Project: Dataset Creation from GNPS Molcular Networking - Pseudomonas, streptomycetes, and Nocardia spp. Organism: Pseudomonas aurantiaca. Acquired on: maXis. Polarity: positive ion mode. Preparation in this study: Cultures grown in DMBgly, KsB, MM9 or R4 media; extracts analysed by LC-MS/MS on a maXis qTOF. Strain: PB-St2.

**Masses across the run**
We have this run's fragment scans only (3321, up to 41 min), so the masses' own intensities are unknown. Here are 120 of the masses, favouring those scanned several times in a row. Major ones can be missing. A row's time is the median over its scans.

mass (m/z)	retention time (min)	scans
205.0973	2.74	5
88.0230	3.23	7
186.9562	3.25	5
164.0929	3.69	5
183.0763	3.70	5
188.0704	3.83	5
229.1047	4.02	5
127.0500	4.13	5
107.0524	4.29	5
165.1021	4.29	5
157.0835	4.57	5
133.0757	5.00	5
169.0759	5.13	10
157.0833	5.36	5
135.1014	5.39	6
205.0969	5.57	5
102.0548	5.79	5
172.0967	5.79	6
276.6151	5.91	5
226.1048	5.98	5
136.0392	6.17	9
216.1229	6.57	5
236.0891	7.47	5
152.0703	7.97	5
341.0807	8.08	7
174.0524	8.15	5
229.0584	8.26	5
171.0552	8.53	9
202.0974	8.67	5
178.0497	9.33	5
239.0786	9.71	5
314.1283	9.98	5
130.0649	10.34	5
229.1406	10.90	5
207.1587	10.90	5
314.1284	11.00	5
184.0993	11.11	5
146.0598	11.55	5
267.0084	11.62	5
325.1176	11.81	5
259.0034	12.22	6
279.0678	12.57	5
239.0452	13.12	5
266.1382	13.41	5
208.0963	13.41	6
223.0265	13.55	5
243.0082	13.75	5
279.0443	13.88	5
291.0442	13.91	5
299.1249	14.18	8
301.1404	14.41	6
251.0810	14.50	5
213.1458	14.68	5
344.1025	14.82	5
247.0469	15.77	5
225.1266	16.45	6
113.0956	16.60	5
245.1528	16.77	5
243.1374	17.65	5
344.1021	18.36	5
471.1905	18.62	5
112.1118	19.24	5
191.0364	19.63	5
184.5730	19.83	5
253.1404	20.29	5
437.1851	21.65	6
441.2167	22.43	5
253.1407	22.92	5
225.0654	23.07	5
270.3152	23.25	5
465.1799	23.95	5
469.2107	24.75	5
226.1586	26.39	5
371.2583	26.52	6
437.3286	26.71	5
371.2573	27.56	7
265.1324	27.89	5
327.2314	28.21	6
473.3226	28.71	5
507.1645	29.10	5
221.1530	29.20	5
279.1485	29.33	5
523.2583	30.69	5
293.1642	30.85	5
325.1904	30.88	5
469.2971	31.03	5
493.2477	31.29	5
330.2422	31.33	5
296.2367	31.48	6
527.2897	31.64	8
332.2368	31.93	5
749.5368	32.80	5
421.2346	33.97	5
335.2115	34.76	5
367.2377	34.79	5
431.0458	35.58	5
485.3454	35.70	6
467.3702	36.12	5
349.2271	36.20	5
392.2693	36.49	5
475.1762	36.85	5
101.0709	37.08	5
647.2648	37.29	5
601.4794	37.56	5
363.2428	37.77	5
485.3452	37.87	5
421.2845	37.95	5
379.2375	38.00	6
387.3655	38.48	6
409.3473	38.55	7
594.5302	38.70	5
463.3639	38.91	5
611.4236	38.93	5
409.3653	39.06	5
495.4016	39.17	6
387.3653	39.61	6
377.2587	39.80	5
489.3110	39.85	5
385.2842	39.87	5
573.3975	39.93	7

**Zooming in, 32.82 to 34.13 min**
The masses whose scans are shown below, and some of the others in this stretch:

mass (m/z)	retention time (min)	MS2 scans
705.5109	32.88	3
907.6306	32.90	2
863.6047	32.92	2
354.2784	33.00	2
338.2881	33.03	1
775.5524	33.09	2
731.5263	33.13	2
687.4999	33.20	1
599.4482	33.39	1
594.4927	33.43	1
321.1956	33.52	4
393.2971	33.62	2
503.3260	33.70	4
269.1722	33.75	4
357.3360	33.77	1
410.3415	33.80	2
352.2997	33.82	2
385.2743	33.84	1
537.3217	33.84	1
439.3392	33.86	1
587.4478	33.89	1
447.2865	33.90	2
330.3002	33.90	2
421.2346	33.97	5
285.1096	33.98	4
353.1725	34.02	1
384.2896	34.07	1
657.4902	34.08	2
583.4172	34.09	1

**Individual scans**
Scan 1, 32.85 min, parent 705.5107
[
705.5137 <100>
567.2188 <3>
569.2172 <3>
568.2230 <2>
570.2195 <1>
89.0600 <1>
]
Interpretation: The ion is C36H74NaO11+. Another ion of the same compound would help confirm this.

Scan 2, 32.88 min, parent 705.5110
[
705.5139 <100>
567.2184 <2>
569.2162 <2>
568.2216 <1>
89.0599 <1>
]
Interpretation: The ion is C36H74NaO11+. Another ion of the same compound would help confirm this.

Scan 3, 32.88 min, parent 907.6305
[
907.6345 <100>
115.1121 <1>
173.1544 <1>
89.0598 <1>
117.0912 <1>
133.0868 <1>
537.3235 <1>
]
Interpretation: Likely siloxane background ion. A better scan would help confirm this.

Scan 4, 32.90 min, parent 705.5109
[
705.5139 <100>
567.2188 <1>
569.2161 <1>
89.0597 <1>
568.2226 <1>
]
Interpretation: The ion is C36H74NaO11+. Another ion of the same compound would help confirm this.

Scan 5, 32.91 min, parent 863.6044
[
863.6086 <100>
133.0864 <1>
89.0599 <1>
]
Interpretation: Likely formula C44H88O14 ([M+Na]+, ion C44H88NaO14+). Another ion of the same compound would help confirm this.
Fragment ions:
  89.0599: C4H9O2+
  133.0864: C6H13O3+
  863.6086: C44H88NaO14+ precursor

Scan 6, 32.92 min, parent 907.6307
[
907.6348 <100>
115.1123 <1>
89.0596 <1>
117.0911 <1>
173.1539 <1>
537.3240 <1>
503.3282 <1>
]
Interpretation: Likely siloxane background ion. A better scan would help confirm this.

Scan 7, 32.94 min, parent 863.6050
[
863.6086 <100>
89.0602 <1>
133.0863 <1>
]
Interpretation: Likely formula C44H88O14 ([M+Na]+, ion C44H88NaO14+). Another ion of the same compound would help confirm this.
Fragment ions:
  89.0602: C4H9O2+
  133.0863: C6H13O3+
  863.6086: C44H88NaO14+ precursor

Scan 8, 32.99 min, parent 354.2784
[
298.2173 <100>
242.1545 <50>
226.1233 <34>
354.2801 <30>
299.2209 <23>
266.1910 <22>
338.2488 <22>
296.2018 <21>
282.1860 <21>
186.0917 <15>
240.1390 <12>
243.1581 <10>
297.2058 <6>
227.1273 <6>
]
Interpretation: Likely formula C24H35NO ([M+H]+, ion C24H36NO+).
Fragment ions:
  186.0917: C12H12NO+
  226.1233: C15H16NO+
  240.1390: C16H18NO+
  242.1545: C16H20NO+
  266.1910: C19H24N+ (loss of C5H12O)
  282.1860: C19H24NO+ (loss of C5H12)
  296.2018: C20H26NO+ (loss of C4H10)
  298.2173: C20H28NO+ (loss of C4H8)
  338.2488: C23H32NO+ (loss of CH4)
  354.2801: C24H36NO+ precursor

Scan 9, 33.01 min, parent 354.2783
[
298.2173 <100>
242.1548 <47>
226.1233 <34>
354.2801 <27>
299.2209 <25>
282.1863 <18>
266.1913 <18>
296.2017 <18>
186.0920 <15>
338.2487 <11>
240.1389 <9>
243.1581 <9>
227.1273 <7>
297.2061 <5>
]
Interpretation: Likely formula C24H35NO ([M+H]+, ion C24H36NO+).
Fragment ions:
  186.0920: C12H12NO+
  226.1233: C15H16NO+
  240.1389: C16H18NO+
  242.1548: C16H20NO+
  266.1913: C19H24N+ (loss of C5H12O)
  282.1863: C19H24NO+ (loss of C5H12)
  296.2017: C20H26NO+ (loss of C4H10)
  298.2173: C20H28NO+ (loss of C4H8)
  338.2487: C23H32NO+ (loss of CH4)
  354.2801: C24H36NO+ precursor

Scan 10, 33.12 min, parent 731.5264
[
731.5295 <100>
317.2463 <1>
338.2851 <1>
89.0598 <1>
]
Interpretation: Likely formula C38H76O11 ([M+Na]+, ion C38H76NaO11+). Another ion of the same compound would help confirm this.

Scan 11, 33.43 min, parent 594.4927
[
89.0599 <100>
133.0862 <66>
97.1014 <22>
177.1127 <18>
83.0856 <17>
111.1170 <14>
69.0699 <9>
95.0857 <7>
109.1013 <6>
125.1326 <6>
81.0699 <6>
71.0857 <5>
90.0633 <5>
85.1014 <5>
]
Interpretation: [M+NH4]+ of C32H64O8; a weak lead is CCCCCCCCC=CCCCCCCCCOCCOCCOCCOCCOCCOCCOCCO or something close to it. Likely class: Organooxygen compounds.
Fragment ions:
  69.0699: C5H9+
  71.0857: C5H11+
  81.0699: C6H9+
  83.0856: C6H11+
  85.1014: C6H13+
  95.0857: C7H11+
  97.1014: C7H13+
  109.1013: C8H13+
  111.1170: C8H15+
  125.1326: C9H17+

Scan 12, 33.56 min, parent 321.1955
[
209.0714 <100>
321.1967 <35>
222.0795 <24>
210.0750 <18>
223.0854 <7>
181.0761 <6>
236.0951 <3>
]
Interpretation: The ion is C21H25N2O+.
Fragment ions:
  181.0761: C12H9N2+
  209.0714: C13H9N2O+
  222.0795: C14H10N2O+•
  321.1967: C21H25N2O+ precursor

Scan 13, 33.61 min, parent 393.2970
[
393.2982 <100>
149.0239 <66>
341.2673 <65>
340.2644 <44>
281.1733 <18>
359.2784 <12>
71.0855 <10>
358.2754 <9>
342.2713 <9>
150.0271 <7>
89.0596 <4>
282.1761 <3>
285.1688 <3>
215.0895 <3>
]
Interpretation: Tentative composition C22H42NaO4+. A better scan would help confirm this.

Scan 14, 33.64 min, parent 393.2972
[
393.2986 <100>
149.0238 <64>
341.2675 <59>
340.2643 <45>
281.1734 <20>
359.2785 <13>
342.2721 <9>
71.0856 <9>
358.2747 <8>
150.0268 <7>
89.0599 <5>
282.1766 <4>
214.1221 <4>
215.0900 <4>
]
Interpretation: Tentative composition C22H42NaO4+. A better scan would help confirm this.

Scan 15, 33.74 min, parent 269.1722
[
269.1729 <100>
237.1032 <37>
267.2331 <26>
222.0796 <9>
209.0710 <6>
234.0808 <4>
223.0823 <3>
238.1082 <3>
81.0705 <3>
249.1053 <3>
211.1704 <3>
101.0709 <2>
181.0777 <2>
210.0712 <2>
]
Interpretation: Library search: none. No confident formula.

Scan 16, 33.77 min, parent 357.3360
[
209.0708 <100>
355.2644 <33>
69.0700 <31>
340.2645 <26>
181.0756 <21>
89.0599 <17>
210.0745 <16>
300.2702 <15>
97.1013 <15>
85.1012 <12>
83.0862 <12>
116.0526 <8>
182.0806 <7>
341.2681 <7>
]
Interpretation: Tentative composition C22H45O3+. Some main peaks are unassigned, so the spectrum may be mixed.

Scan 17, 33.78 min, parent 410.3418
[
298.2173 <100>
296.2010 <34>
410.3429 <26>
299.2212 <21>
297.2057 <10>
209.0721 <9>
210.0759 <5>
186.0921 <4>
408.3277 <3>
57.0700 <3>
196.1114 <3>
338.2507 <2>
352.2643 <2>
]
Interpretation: Tentative composition C28H44NO+.
Fragment ions:
  186.0921: C12H12NO+
  296.2010: C20H26NO+
  298.2173: C20H28NO+
  410.3429: C28H44NO+ precursor

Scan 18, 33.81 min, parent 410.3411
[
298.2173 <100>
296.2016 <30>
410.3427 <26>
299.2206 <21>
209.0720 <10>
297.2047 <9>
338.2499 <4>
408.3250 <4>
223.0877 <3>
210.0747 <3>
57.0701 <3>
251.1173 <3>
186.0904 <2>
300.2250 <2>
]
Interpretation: Tentative composition C28H44NO+.
Fragment ions:
  296.2016: C20H26NO+
  298.2173: C20H28NO+
  338.2499: C23H32NO+ (loss of C5H12)
  410.3427: C28H44NO+ precursor

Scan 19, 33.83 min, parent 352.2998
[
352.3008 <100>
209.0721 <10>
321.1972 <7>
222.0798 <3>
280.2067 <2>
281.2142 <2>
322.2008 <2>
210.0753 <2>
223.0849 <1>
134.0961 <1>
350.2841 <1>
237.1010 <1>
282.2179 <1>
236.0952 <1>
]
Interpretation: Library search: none. No confident formula. By mass alone: 134.0961 C9H12N+.

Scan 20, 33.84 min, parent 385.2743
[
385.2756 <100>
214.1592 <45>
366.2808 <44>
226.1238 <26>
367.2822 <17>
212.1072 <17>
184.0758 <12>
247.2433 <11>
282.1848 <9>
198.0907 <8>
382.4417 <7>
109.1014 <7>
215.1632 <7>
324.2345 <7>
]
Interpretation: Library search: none. No confident formula. By mass alone: 109.1014 C8H13+.

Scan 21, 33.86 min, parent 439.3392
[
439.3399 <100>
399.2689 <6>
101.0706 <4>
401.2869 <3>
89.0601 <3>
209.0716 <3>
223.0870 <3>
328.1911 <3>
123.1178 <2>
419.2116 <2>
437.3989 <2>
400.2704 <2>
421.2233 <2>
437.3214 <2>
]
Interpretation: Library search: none. No confident formula. By mass alone: 123.1178 C9H15+, 101.0706 C4H9N2O+, 89.0601 C4H9O2+.

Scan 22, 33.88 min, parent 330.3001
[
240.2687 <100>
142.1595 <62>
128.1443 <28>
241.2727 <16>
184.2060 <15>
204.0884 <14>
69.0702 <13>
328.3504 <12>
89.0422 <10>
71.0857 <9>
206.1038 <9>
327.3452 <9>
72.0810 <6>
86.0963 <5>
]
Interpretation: Likely formula C19H39NO3 ([M+H]+, ion C19H40NO3+).
Fragment ions:
  69.0702: C5H9+
  71.0857: C5H11+
  72.0810: C4H10N+
  86.0963: C5H12N+
  128.1443: C8H18N+
  142.1595: C9H20N+
  184.2060: C12H26N+
  240.2687: C16H34N+ (loss of C3H6O3)

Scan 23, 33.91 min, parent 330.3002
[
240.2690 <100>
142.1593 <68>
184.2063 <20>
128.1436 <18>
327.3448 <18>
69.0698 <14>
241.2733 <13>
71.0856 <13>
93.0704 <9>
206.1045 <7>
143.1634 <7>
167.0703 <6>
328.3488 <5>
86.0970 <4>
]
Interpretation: Likely formula C19H39NO3 ([M+H]+, ion C19H40NO3+).
Fragment ions:
  69.0698: C5H9+
  71.0856: C5H11+
  86.0970: C5H12N+
  93.0704: C7H9+
  128.1436: C8H18N+
  142.1593: C9H20N+
  184.2063: C12H26N+
  240.2690: C16H34N+ (loss of C3H6O3)

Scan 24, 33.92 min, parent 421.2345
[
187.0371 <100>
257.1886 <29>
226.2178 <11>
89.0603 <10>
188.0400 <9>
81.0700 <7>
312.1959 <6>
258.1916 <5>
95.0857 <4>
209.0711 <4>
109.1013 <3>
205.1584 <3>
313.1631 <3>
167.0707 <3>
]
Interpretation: Tentative composition C25H34NaO4+.
Fragment ions:
  81.0700: C6H9+
  187.0371: C9H8NaO3+
  257.1886: C16H26NaO+

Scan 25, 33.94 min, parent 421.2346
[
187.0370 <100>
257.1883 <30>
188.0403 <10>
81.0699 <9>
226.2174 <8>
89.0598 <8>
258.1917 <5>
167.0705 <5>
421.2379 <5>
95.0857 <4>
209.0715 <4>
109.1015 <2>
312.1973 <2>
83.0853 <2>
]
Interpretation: Tentative composition C25H34NaO4+.
Fragment ions:
  81.0699: C6H9+
  95.0857: C7H11+
  167.0705: C9H11O3+
  187.0370: C9H8NaO3+
  257.1883: C16H26NaO+
  421.2379: C25H34NaO4+ precursor

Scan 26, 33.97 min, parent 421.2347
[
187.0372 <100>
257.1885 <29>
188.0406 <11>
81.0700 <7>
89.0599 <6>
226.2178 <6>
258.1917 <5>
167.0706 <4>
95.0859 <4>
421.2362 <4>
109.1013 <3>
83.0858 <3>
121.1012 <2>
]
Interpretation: Tentative composition C25H34NaO4+.
Fragment ions:
  81.0700: C6H9+
  95.0859: C7H11+
  167.0706: C9H11O3+
  187.0372: C9H8NaO3+
  257.1885: C16H26NaO+
  421.2362: C25H34NaO4+ precursor

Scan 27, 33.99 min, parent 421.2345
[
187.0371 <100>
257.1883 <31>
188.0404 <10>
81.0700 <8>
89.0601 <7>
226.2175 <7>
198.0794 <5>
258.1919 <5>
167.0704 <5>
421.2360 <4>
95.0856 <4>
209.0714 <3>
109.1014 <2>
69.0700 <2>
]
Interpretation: Tentative composition C25H34NaO4+.
Fragment ions:
  81.0700: C6H9+
  167.0704: C9H11O3+
  187.0371: C9H8NaO3+
  257.1883: C16H26NaO+
  421.2360: C25H34NaO4+ precursor

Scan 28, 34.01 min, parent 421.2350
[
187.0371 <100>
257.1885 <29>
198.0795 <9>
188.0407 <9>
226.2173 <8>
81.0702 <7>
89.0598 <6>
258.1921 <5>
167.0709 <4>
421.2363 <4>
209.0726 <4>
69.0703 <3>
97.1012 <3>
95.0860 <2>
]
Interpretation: Tentative composition C25H34NaO4+.
Fragment ions:
  81.0702: C6H9+
  167.0709: C9H11O3+
  187.0371: C9H8NaO3+
  257.1885: C16H26NaO+
  421.2363: C25H34NaO4+ precursor

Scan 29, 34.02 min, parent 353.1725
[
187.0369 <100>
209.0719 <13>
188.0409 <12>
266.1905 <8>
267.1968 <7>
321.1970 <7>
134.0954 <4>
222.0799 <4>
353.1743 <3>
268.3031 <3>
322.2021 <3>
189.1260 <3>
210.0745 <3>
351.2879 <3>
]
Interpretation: Likely formula C20H26O4 ([M+Na]+, ion C20H26NaO4+).
Fragment ions:
  187.0369: C9H8NaO3+
  353.1743: C20H26NaO4+ precursor

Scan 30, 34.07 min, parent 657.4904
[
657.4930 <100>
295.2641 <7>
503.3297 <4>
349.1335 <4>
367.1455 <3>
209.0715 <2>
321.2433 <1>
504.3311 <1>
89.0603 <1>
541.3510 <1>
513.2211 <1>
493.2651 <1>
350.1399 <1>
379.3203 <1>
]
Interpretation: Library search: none. No confident formula. By mass alone: 89.0603 C4H9O2+.

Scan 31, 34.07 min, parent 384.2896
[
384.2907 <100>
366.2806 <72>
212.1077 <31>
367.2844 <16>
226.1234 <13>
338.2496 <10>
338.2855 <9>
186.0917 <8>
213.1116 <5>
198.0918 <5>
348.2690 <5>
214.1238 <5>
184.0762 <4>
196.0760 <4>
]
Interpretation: The ion is C25H38NO2+.
Fragment ions:
  184.0762: C12H10NO+
  186.0917: C12H12NO+
  196.0760: C13H10NO+
  198.0918: C13H12NO+
  212.1077: C14H14NO+
  214.1238: C14H16NO+
  226.1234: C15H16NO+
  338.2496: C23H32NO+ (loss of C2H6O)
  338.2855: C24H36N+ (loss of CH2O2)
  348.2690: C25H34N+ (loss of 2 H2O)
  366.2806: C25H36NO+ (loss of H2O)
  384.2907: C25H38NO2+ precursor

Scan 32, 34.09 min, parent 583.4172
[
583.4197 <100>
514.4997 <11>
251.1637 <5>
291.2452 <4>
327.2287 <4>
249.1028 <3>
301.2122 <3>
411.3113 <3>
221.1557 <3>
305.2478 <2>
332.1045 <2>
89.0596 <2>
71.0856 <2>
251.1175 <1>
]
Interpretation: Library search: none. No confident formula. By mass alone: 89.0596 C4H9O2+, 71.0856 C5H11+.

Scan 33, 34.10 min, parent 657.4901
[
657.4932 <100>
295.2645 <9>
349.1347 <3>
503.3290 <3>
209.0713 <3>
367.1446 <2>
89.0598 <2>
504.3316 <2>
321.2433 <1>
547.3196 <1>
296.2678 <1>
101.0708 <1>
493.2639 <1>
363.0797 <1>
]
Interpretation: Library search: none. No confident formula. By mass alone: 101.0708 C4H9N2O+, 89.0598 C4H9O2+.

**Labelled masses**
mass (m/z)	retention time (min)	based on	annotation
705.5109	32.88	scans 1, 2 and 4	probably C36H74NaO11+
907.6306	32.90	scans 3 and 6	probably a siloxane background ion
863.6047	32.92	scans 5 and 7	probably C44H88O14 [M+Na]+
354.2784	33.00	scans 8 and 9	probably C24H35NO [M+H]+
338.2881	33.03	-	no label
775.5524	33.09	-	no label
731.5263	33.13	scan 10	probably C38H76O11 [M+Na]+
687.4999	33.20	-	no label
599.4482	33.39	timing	probably [M+Na]+ of the molecule that gives 594.4927 (tentatively CCCCCCCCC=CCCCCCCCCOCCOCCOCCOCCOCCOCCOCCO or an isomer), usually a lab contaminant
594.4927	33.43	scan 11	tentatively CCCCCCCCC=CCCCCCCCCOCCOCCOCCOCCOCCOCCOCCO or an isomer, C32H64O8 [M+NH4]+, usually a lab contaminant
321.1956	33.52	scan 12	C21H25N2O+
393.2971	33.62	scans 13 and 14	tentatively C22H42NaO4+
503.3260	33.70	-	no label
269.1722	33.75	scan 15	no label
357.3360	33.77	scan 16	tentatively C22H45O3+ (the spectrum may be mixed)
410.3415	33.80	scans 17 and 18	tentatively C28H44NO+
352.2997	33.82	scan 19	no label
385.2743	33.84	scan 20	no label
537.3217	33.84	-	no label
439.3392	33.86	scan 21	no label
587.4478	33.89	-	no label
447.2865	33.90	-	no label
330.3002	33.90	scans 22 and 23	probably C19H39NO3 [M+H]+
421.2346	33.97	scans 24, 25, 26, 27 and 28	tentatively C25H34NaO4+
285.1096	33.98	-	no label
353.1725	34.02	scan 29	probably C20H26O4 [M+Na]+
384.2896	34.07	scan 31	C25H38NO2+
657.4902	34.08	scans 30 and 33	no label
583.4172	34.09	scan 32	no label

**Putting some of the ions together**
- At 33.43 min, 2 masses probably come from one molecule, tentatively CCCCCCCCC=CCCCCCCCCOCCOCCOCCOCCOCCOCCOCCO or an isomer (C32H64O8), usually a lab contaminant: 594.4927 [M+NH4]+ and 599.4482 [M+Na]+.